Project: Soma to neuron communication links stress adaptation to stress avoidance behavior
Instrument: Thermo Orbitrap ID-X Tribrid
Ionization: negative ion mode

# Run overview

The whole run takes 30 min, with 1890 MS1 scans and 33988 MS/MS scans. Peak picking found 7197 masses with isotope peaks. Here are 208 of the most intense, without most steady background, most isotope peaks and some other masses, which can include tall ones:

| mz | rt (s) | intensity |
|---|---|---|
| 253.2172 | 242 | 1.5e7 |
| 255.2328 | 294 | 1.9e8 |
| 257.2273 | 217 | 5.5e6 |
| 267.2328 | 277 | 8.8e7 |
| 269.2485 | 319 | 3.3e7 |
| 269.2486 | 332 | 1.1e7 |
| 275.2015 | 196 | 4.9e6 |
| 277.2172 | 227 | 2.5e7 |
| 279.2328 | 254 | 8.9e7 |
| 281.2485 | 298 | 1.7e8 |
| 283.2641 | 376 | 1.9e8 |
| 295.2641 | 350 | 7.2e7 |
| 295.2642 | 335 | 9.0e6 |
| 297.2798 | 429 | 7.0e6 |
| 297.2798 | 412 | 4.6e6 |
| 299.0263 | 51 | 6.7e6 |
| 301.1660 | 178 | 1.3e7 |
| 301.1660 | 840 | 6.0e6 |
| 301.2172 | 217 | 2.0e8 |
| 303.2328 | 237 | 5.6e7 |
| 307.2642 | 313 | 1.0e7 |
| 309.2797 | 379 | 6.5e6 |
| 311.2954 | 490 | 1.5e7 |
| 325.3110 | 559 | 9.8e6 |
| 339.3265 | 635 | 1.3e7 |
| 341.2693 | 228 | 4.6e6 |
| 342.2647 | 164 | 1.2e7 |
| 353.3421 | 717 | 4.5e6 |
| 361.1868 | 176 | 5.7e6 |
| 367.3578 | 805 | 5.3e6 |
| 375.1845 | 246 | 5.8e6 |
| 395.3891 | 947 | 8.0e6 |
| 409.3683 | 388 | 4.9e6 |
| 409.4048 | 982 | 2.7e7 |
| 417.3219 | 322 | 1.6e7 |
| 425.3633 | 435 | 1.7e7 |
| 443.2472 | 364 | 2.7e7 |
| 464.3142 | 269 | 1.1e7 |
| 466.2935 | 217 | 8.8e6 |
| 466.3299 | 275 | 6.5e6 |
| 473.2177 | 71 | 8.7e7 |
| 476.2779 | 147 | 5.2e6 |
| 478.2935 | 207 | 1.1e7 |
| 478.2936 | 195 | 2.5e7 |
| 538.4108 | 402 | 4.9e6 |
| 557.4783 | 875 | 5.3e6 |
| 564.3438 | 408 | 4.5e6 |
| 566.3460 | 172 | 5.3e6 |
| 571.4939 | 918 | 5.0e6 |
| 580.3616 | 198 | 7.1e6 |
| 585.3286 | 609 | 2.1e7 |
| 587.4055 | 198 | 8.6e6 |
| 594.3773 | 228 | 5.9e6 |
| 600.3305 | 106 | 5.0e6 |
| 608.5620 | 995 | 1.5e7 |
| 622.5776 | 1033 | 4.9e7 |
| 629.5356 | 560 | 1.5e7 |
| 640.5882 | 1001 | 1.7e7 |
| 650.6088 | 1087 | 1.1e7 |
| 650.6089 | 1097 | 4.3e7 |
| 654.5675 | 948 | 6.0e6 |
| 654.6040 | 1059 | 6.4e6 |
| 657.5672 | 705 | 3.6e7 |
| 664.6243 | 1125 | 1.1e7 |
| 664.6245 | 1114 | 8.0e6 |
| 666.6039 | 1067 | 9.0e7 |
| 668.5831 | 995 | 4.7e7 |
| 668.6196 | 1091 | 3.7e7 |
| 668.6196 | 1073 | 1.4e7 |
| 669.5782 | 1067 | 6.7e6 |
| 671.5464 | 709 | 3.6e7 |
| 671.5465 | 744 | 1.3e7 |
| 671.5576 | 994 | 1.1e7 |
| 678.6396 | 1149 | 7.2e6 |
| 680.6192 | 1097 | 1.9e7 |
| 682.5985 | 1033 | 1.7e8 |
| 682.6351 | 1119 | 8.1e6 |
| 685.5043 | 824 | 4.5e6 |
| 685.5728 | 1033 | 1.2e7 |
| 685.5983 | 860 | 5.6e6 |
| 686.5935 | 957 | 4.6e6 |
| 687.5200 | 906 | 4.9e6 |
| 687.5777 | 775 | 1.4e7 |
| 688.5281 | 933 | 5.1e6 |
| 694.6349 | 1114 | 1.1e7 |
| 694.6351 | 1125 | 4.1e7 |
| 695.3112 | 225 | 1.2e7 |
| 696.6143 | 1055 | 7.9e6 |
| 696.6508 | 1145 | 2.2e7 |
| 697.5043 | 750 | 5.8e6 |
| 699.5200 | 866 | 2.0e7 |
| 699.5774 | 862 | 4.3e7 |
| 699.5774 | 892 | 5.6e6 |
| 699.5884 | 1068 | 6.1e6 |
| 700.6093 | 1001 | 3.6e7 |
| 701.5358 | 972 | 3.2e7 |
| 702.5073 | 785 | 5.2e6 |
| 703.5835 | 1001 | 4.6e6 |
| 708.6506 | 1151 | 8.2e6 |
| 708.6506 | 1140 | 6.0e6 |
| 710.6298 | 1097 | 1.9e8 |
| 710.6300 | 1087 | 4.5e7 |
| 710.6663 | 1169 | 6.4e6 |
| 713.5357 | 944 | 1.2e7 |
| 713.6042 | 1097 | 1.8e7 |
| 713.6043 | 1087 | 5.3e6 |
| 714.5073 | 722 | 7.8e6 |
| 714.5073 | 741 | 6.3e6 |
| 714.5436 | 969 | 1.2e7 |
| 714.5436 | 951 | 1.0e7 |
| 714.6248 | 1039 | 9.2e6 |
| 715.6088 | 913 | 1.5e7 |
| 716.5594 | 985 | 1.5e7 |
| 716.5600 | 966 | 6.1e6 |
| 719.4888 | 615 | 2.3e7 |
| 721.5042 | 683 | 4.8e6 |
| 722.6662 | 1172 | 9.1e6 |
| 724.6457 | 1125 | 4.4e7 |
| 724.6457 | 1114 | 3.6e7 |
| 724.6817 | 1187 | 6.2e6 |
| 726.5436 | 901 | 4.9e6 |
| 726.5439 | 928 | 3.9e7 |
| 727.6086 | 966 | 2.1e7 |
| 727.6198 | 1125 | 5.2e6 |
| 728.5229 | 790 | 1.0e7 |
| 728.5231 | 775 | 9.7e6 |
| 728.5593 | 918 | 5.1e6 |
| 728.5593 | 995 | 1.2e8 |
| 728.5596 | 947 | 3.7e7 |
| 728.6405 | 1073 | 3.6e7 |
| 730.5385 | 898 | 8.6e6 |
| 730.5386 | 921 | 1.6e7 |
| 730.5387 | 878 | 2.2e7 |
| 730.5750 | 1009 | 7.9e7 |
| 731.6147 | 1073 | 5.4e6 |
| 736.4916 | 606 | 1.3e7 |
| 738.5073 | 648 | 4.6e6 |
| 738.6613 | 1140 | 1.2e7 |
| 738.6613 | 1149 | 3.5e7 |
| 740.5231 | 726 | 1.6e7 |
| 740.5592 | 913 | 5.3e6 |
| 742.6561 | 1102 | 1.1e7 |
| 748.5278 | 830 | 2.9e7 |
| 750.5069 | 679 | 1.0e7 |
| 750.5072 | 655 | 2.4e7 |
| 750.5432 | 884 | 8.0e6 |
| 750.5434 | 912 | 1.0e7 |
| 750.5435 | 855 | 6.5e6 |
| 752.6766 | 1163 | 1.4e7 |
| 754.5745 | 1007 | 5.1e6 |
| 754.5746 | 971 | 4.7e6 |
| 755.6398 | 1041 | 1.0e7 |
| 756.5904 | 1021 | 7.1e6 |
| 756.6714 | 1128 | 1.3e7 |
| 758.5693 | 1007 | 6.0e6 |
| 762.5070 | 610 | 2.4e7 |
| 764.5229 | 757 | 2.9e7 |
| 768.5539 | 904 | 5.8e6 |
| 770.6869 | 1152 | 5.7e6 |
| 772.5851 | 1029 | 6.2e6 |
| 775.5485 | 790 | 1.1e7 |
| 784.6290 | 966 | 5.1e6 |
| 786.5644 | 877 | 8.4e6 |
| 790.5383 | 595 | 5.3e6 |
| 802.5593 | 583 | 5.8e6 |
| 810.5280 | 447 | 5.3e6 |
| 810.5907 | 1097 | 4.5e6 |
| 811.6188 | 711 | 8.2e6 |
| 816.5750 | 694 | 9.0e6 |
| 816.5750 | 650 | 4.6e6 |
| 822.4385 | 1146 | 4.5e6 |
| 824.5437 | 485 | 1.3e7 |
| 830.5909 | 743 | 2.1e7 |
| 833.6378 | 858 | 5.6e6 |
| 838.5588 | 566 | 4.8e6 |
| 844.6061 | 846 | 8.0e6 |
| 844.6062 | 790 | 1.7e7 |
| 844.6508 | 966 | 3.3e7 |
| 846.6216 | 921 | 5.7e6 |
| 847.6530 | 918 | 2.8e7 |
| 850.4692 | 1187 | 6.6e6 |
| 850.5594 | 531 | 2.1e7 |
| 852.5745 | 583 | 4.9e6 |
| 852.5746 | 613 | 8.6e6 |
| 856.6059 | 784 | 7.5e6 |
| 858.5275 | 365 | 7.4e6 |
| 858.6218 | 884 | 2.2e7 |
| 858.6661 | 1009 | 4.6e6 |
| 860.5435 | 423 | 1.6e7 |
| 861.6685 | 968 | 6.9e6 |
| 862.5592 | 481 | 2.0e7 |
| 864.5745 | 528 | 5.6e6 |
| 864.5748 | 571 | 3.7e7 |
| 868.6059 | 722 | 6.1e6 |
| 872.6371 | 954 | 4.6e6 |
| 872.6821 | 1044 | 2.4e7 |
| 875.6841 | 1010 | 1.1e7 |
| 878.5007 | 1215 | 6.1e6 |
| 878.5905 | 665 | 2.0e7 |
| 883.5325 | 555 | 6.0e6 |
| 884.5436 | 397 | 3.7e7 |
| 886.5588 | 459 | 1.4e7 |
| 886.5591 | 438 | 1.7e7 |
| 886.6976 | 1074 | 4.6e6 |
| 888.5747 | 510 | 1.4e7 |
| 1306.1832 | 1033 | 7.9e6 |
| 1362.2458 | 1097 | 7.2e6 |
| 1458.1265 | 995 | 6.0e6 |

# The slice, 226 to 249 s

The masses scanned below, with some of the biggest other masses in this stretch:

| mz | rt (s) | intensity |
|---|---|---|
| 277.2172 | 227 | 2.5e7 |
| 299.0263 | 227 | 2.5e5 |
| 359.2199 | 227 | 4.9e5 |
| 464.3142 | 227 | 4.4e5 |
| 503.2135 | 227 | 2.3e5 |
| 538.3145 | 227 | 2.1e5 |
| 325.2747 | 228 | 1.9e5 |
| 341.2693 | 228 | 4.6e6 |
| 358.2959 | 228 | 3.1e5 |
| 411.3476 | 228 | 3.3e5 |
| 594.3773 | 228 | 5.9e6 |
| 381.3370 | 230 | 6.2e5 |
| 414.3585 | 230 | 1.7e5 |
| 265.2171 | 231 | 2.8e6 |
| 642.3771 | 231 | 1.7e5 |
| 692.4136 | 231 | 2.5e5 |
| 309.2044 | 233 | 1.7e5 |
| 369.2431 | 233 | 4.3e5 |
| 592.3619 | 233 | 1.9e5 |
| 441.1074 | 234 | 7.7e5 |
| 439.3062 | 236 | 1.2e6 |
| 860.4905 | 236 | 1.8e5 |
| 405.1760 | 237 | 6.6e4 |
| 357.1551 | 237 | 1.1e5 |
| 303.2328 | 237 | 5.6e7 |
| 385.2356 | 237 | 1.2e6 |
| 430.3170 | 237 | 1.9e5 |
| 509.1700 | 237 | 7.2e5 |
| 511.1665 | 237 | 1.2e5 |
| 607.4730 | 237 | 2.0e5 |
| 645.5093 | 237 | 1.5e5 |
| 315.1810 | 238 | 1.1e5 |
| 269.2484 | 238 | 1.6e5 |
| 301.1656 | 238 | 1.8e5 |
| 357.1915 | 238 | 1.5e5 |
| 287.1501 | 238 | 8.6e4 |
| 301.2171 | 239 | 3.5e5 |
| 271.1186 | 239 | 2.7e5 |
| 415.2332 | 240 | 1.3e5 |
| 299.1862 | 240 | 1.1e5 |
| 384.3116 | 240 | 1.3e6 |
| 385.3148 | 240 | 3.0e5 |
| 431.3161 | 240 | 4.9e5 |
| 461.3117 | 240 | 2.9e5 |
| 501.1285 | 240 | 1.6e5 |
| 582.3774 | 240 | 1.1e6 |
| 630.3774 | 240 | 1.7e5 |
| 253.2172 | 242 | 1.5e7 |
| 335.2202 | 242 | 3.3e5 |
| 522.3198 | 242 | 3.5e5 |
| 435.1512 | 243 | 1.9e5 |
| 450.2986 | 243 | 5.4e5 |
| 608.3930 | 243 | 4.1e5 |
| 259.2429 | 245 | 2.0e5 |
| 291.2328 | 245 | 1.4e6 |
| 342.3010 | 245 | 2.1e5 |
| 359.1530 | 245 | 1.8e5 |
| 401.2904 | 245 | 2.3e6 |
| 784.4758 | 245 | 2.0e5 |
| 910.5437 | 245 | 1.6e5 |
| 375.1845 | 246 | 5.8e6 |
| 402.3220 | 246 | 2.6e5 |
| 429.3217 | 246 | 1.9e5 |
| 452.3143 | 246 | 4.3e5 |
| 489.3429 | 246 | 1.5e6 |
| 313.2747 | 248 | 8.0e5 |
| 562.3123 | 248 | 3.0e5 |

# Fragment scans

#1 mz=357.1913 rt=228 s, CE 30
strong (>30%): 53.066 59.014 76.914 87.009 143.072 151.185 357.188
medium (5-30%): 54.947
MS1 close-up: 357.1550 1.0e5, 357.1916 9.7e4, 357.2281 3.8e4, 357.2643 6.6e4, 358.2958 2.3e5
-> Tentative composition C18H29O7-. The spectrum may be mixed.
Fragment ions: 59.014 C2H3O2- | 87.009 C3H3O3- | 143.072 C7H11O3- | 357.188 precursor

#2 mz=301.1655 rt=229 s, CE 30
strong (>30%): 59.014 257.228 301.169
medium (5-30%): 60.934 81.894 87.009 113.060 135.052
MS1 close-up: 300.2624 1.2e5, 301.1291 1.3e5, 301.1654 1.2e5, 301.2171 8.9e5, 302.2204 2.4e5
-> Tentative composition C15H25O6-. The spectrum may be mixed.
Fragment ions: 59.014 C2H3O2- | 87.009 C3H3O3- | 113.060 C6H9O2-

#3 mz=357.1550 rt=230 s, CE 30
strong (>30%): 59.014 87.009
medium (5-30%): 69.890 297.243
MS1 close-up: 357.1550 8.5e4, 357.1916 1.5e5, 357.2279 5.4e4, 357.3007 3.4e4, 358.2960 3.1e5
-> The ion is C17H25O8-. This scan alone may not settle the call. The spectrum may be mixed.
Fragment ions: 59.014 C2H3O2- | 87.009 C3H3O3-

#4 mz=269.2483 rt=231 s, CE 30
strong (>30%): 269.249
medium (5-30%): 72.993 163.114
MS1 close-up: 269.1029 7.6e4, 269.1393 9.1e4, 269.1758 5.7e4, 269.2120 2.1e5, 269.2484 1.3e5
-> Tentative composition C17H33O2-. This scan alone may not settle the call. The spectrum may be mixed.

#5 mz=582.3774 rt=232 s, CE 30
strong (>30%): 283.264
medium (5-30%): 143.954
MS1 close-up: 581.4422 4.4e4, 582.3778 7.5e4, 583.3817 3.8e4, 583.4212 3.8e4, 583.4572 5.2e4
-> A weak lead: LPC 18:0, C26H54NO7P, [M+CH3COO]-. This scan alone may not settle the call.
Fragment ions: 283.264 C18H35O2-

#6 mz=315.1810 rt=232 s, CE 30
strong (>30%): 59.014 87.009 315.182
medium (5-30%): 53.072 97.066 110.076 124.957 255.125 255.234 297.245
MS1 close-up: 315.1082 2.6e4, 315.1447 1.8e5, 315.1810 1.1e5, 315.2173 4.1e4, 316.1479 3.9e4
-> Tentative composition C16H27O6-. The spectrum may be mixed.
Fragment ions: 59.014 C2H3O2- | 87.009 C3H3O3- | 97.066 C6H9O- | 315.182 precursor

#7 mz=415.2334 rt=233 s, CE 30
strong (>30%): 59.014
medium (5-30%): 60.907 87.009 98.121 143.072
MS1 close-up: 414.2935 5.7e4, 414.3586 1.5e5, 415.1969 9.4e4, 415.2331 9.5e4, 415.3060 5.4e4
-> Tentative composition C21H35O8-. The spectrum may be mixed.
Fragment ions: 59.014 C2H3O2- | 87.009 C3H3O3- | 143.072 C7H11O3-

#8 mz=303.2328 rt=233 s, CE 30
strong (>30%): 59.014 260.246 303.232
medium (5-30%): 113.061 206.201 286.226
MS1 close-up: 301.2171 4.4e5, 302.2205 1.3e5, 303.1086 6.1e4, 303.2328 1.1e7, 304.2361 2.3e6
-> The ion is C20H31O2-. This scan alone may not settle the call.

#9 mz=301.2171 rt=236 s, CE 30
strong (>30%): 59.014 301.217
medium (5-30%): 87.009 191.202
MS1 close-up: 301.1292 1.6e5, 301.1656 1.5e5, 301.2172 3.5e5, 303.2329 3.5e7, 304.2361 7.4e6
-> C20H29O2-; most likely C20H30O2 as [M-H]-. No structure assigned. This scan alone may not settle the call. The spectrum may be mixed.
Fragment ions: 59.014 C2H3O2- | 301.217 precursor

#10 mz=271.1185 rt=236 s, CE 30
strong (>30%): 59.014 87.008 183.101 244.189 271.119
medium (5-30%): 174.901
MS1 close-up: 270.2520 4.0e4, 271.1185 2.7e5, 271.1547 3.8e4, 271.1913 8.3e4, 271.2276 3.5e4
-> The ion is C13H19O6-. This scan alone may not settle the call.
Fragment ions: 59.014 C2H3O2- | 87.008 C3H3O3- | 271.119 precursor

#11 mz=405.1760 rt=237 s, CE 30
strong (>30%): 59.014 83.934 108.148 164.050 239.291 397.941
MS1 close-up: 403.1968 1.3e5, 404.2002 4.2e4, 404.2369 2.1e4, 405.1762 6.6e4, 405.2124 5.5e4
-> The ion is C18H29O10-. This scan alone may not settle the call. Some main peaks are unassigned, so the spectrum may be mixed.

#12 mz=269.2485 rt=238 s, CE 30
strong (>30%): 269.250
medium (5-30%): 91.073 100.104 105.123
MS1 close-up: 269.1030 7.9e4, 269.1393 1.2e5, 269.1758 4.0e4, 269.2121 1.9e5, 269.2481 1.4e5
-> The ion is C17H33O2-. This scan alone may not settle the call. The spectrum may be mixed.

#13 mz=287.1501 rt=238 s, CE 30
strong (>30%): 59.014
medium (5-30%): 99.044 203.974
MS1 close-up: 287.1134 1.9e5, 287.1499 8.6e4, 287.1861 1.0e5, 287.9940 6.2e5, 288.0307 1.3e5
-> Tentative composition C14H23O6-. The spectrum may be mixed.
Fragment ions: 59.014 C2H3O2- | 99.044 C5H7O2-

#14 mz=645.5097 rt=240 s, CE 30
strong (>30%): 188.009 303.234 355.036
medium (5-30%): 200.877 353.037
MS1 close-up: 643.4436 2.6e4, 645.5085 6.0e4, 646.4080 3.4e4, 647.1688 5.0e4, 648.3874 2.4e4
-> Tentative composition C40H69O6-.

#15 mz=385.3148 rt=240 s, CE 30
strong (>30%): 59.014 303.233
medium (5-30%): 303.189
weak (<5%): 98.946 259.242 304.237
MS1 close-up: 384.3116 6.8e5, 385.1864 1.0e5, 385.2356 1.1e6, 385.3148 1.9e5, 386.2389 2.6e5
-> Tentative composition C22H42NO4-. What was isolated is the M+1 isotope of that ion. The spectrum may be mixed.

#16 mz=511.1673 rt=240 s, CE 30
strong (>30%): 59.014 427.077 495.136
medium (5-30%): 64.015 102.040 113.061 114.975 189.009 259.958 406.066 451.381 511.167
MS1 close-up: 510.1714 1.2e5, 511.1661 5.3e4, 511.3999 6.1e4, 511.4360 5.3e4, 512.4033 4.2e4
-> No annotation. The spectrum may be mixed.

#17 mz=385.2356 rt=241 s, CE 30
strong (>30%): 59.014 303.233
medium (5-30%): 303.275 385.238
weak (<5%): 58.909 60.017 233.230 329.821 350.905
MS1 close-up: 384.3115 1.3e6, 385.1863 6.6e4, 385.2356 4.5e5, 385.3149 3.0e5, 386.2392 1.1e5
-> Comes out with scan 8, and together they fit one molecule, C20H32O2, as [M-H]- there and [M-H+CH3COONa]- here. Going by this scan only: Tentative composition C24H33O4-. The spectrum may be mixed.
Fragment ions: 59.014 C2H3O2- | 303.233 C20H31O2- (loss of C4H2O2) | 385.238 precursor

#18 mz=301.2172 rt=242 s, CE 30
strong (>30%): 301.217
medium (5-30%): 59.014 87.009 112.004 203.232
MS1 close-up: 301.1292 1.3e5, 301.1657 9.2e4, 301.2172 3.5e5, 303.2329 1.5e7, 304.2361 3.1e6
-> Tentative composition C20H29O2-.
Fragment ions: 59.014 C2H3O2- | 301.217 precursor

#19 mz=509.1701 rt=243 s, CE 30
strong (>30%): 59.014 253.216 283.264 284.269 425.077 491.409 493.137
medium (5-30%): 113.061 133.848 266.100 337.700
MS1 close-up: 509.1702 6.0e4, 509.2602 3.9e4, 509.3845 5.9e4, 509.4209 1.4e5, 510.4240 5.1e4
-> No confident match or formula. The spectrum may be mixed.

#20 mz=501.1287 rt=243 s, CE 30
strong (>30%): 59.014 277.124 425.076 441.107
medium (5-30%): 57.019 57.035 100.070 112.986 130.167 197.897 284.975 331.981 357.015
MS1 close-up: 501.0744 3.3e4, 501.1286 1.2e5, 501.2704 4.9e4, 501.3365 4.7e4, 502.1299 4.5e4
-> Precursor loses C2H4O2 to 441.107. The spectrum may be mixed.

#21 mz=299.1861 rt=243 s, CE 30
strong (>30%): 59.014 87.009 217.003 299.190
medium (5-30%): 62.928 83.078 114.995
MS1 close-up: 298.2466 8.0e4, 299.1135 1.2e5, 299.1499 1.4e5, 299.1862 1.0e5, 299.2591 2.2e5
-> Tentative composition C16H27O5-. The spectrum may be mixed.
Fragment ions: 59.014 C2H3O2- | 87.009 C3H3O3- | 299.190 precursor

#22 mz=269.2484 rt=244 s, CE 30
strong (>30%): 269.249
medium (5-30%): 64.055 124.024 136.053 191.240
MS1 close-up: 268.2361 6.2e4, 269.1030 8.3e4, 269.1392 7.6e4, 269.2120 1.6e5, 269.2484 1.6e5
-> Tentative composition C17H33O2-. This scan alone may not settle the call. The spectrum may be mixed.

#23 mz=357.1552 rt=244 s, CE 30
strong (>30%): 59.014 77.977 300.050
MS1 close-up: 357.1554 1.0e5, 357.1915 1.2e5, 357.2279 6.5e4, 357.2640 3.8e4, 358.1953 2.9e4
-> Tentative composition C17H25O8-. The spectrum may be mixed.
Fragment ions: 59.014 C2H3O2-

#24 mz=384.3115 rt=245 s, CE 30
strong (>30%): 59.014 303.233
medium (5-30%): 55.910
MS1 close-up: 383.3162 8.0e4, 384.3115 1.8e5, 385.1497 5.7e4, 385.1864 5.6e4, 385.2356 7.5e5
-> C22H42NO4-; most likely C22H43NO4 as [M-H]-. No structure assigned.
Fragment ions: 59.014 C2H3O2- | 303.233 C20H31O2-

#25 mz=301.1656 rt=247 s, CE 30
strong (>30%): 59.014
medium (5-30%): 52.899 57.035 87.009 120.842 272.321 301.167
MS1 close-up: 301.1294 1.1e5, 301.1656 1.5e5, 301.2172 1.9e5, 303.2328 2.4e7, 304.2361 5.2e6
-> The ion is C15H25O6-.
Fragment ions: 57.035 C3H5O- | 59.014 C2H3O2- | 87.009 C3H3O3- | 301.167 precursor

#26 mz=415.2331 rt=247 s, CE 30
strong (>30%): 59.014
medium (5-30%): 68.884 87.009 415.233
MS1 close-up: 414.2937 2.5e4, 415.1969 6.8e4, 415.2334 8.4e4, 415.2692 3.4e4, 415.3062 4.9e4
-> The ion is C21H35O8-.
Fragment ions: 59.014 C2H3O2- | 87.009 C3H3O3- | 415.233 precursor

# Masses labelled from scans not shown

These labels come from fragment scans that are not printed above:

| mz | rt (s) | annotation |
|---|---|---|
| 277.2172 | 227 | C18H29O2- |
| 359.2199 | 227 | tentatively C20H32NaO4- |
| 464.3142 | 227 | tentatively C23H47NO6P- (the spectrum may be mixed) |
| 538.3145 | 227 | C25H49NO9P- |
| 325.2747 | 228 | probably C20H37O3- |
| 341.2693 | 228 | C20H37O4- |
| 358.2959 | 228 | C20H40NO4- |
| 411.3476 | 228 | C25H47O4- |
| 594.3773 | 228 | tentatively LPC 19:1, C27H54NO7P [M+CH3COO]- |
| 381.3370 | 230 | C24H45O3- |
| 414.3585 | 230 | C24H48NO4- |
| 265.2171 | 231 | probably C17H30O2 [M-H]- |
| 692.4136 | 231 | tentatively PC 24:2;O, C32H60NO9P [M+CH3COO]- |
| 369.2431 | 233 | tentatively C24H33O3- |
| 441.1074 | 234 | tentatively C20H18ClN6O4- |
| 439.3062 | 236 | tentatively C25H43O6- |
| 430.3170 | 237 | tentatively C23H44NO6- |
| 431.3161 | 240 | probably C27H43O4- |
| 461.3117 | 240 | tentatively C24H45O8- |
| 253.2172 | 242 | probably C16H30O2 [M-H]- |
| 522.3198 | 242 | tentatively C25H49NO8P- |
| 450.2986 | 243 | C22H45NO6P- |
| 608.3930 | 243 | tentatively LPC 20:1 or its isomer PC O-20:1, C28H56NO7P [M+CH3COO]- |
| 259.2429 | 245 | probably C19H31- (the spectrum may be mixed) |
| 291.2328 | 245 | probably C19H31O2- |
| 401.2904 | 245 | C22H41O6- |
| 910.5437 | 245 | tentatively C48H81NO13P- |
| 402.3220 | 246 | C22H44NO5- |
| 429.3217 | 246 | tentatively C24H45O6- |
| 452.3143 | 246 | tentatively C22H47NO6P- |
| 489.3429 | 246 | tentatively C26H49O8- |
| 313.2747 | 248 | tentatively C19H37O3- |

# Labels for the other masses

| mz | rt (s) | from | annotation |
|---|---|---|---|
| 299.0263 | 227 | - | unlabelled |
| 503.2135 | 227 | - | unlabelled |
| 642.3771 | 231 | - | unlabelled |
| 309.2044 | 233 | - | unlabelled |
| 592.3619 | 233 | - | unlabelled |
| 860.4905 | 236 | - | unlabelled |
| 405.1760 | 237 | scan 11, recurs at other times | probably C18H29O10- (the spectrum may be mixed) (perhaps background, or a peak's tail) |
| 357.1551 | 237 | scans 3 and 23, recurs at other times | probably C17H25O8- (the spectrum may be mixed) (perhaps background, or a peak's tail) |
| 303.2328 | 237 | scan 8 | probably C20H31O2-, which with 385.2356 and 607.4730 fits [M-H]- of C20H32O2 |
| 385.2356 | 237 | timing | probably [M-H+CH3COONa]- of the molecule that gives 303.2328 (C20H32O2) |
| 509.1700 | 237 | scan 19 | unlabelled |
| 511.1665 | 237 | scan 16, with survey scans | probably an isotope peak of 509.1700 |
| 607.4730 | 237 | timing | probably [2M-H]- of the molecule that gives 303.2328 (C20H32O2) |
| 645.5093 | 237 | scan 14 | tentatively C40H69O6- |
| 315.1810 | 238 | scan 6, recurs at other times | tentatively C16H27O6- (the spectrum may be mixed) (perhaps background, or a peak's tail) |
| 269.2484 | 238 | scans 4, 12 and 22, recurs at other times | tentatively C17H33O2- (the spectrum may be mixed) (perhaps background, or a peak's tail) |
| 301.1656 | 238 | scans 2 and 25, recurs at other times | tentatively C15H25O6- (the spectrum may be mixed) (perhaps background, or a peak's tail) |
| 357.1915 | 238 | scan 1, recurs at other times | tentatively C18H29O7- (the spectrum may be mixed) (perhaps background, or a peak's tail) |
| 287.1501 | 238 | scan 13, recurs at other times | tentatively C14H23O6- (the spectrum may be mixed) (perhaps background, or a peak's tail) |
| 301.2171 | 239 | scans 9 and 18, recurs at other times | probably C20H30O2 [M-H]- (the spectrum may be mixed) (perhaps background, or a peak's tail) |
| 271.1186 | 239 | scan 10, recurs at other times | probably C13H19O6- (perhaps background, or a peak's tail) |
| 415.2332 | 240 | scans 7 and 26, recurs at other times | tentatively C21H35O8- (the spectrum may be mixed) (perhaps background, or a peak's tail) |
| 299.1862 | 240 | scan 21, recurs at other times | tentatively C16H27O5- (the spectrum may be mixed) (perhaps background, or a peak's tail) |
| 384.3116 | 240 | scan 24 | probably C22H43NO4 [M-H]- |
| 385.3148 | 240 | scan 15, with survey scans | probably an isotope peak of 384.3116 |
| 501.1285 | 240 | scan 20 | unlabelled |
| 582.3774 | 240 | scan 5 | tentatively LPC 18:0, C26H54NO7P [M+CH3COO]- |
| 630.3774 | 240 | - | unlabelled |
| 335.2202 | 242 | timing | probably [M-H+CH3COONa]- of the molecule that gives 253.2172 (C16H30O2) |
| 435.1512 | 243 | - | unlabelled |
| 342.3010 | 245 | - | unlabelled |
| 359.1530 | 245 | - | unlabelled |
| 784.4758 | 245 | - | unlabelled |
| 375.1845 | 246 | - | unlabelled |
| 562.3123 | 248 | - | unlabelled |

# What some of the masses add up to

- At 237 s, 3 masses probably come from one molecule, C20H32O2: 303.2328 [M-H]-, 385.2356 [M-H+CH3COONa]- and 607.4730 [2M-H]-.
- At 242 s, 2 masses probably come from one molecule, C16H30O2: 253.2172 [M-H]- and 335.2202 [M-H+CH3COONa]-.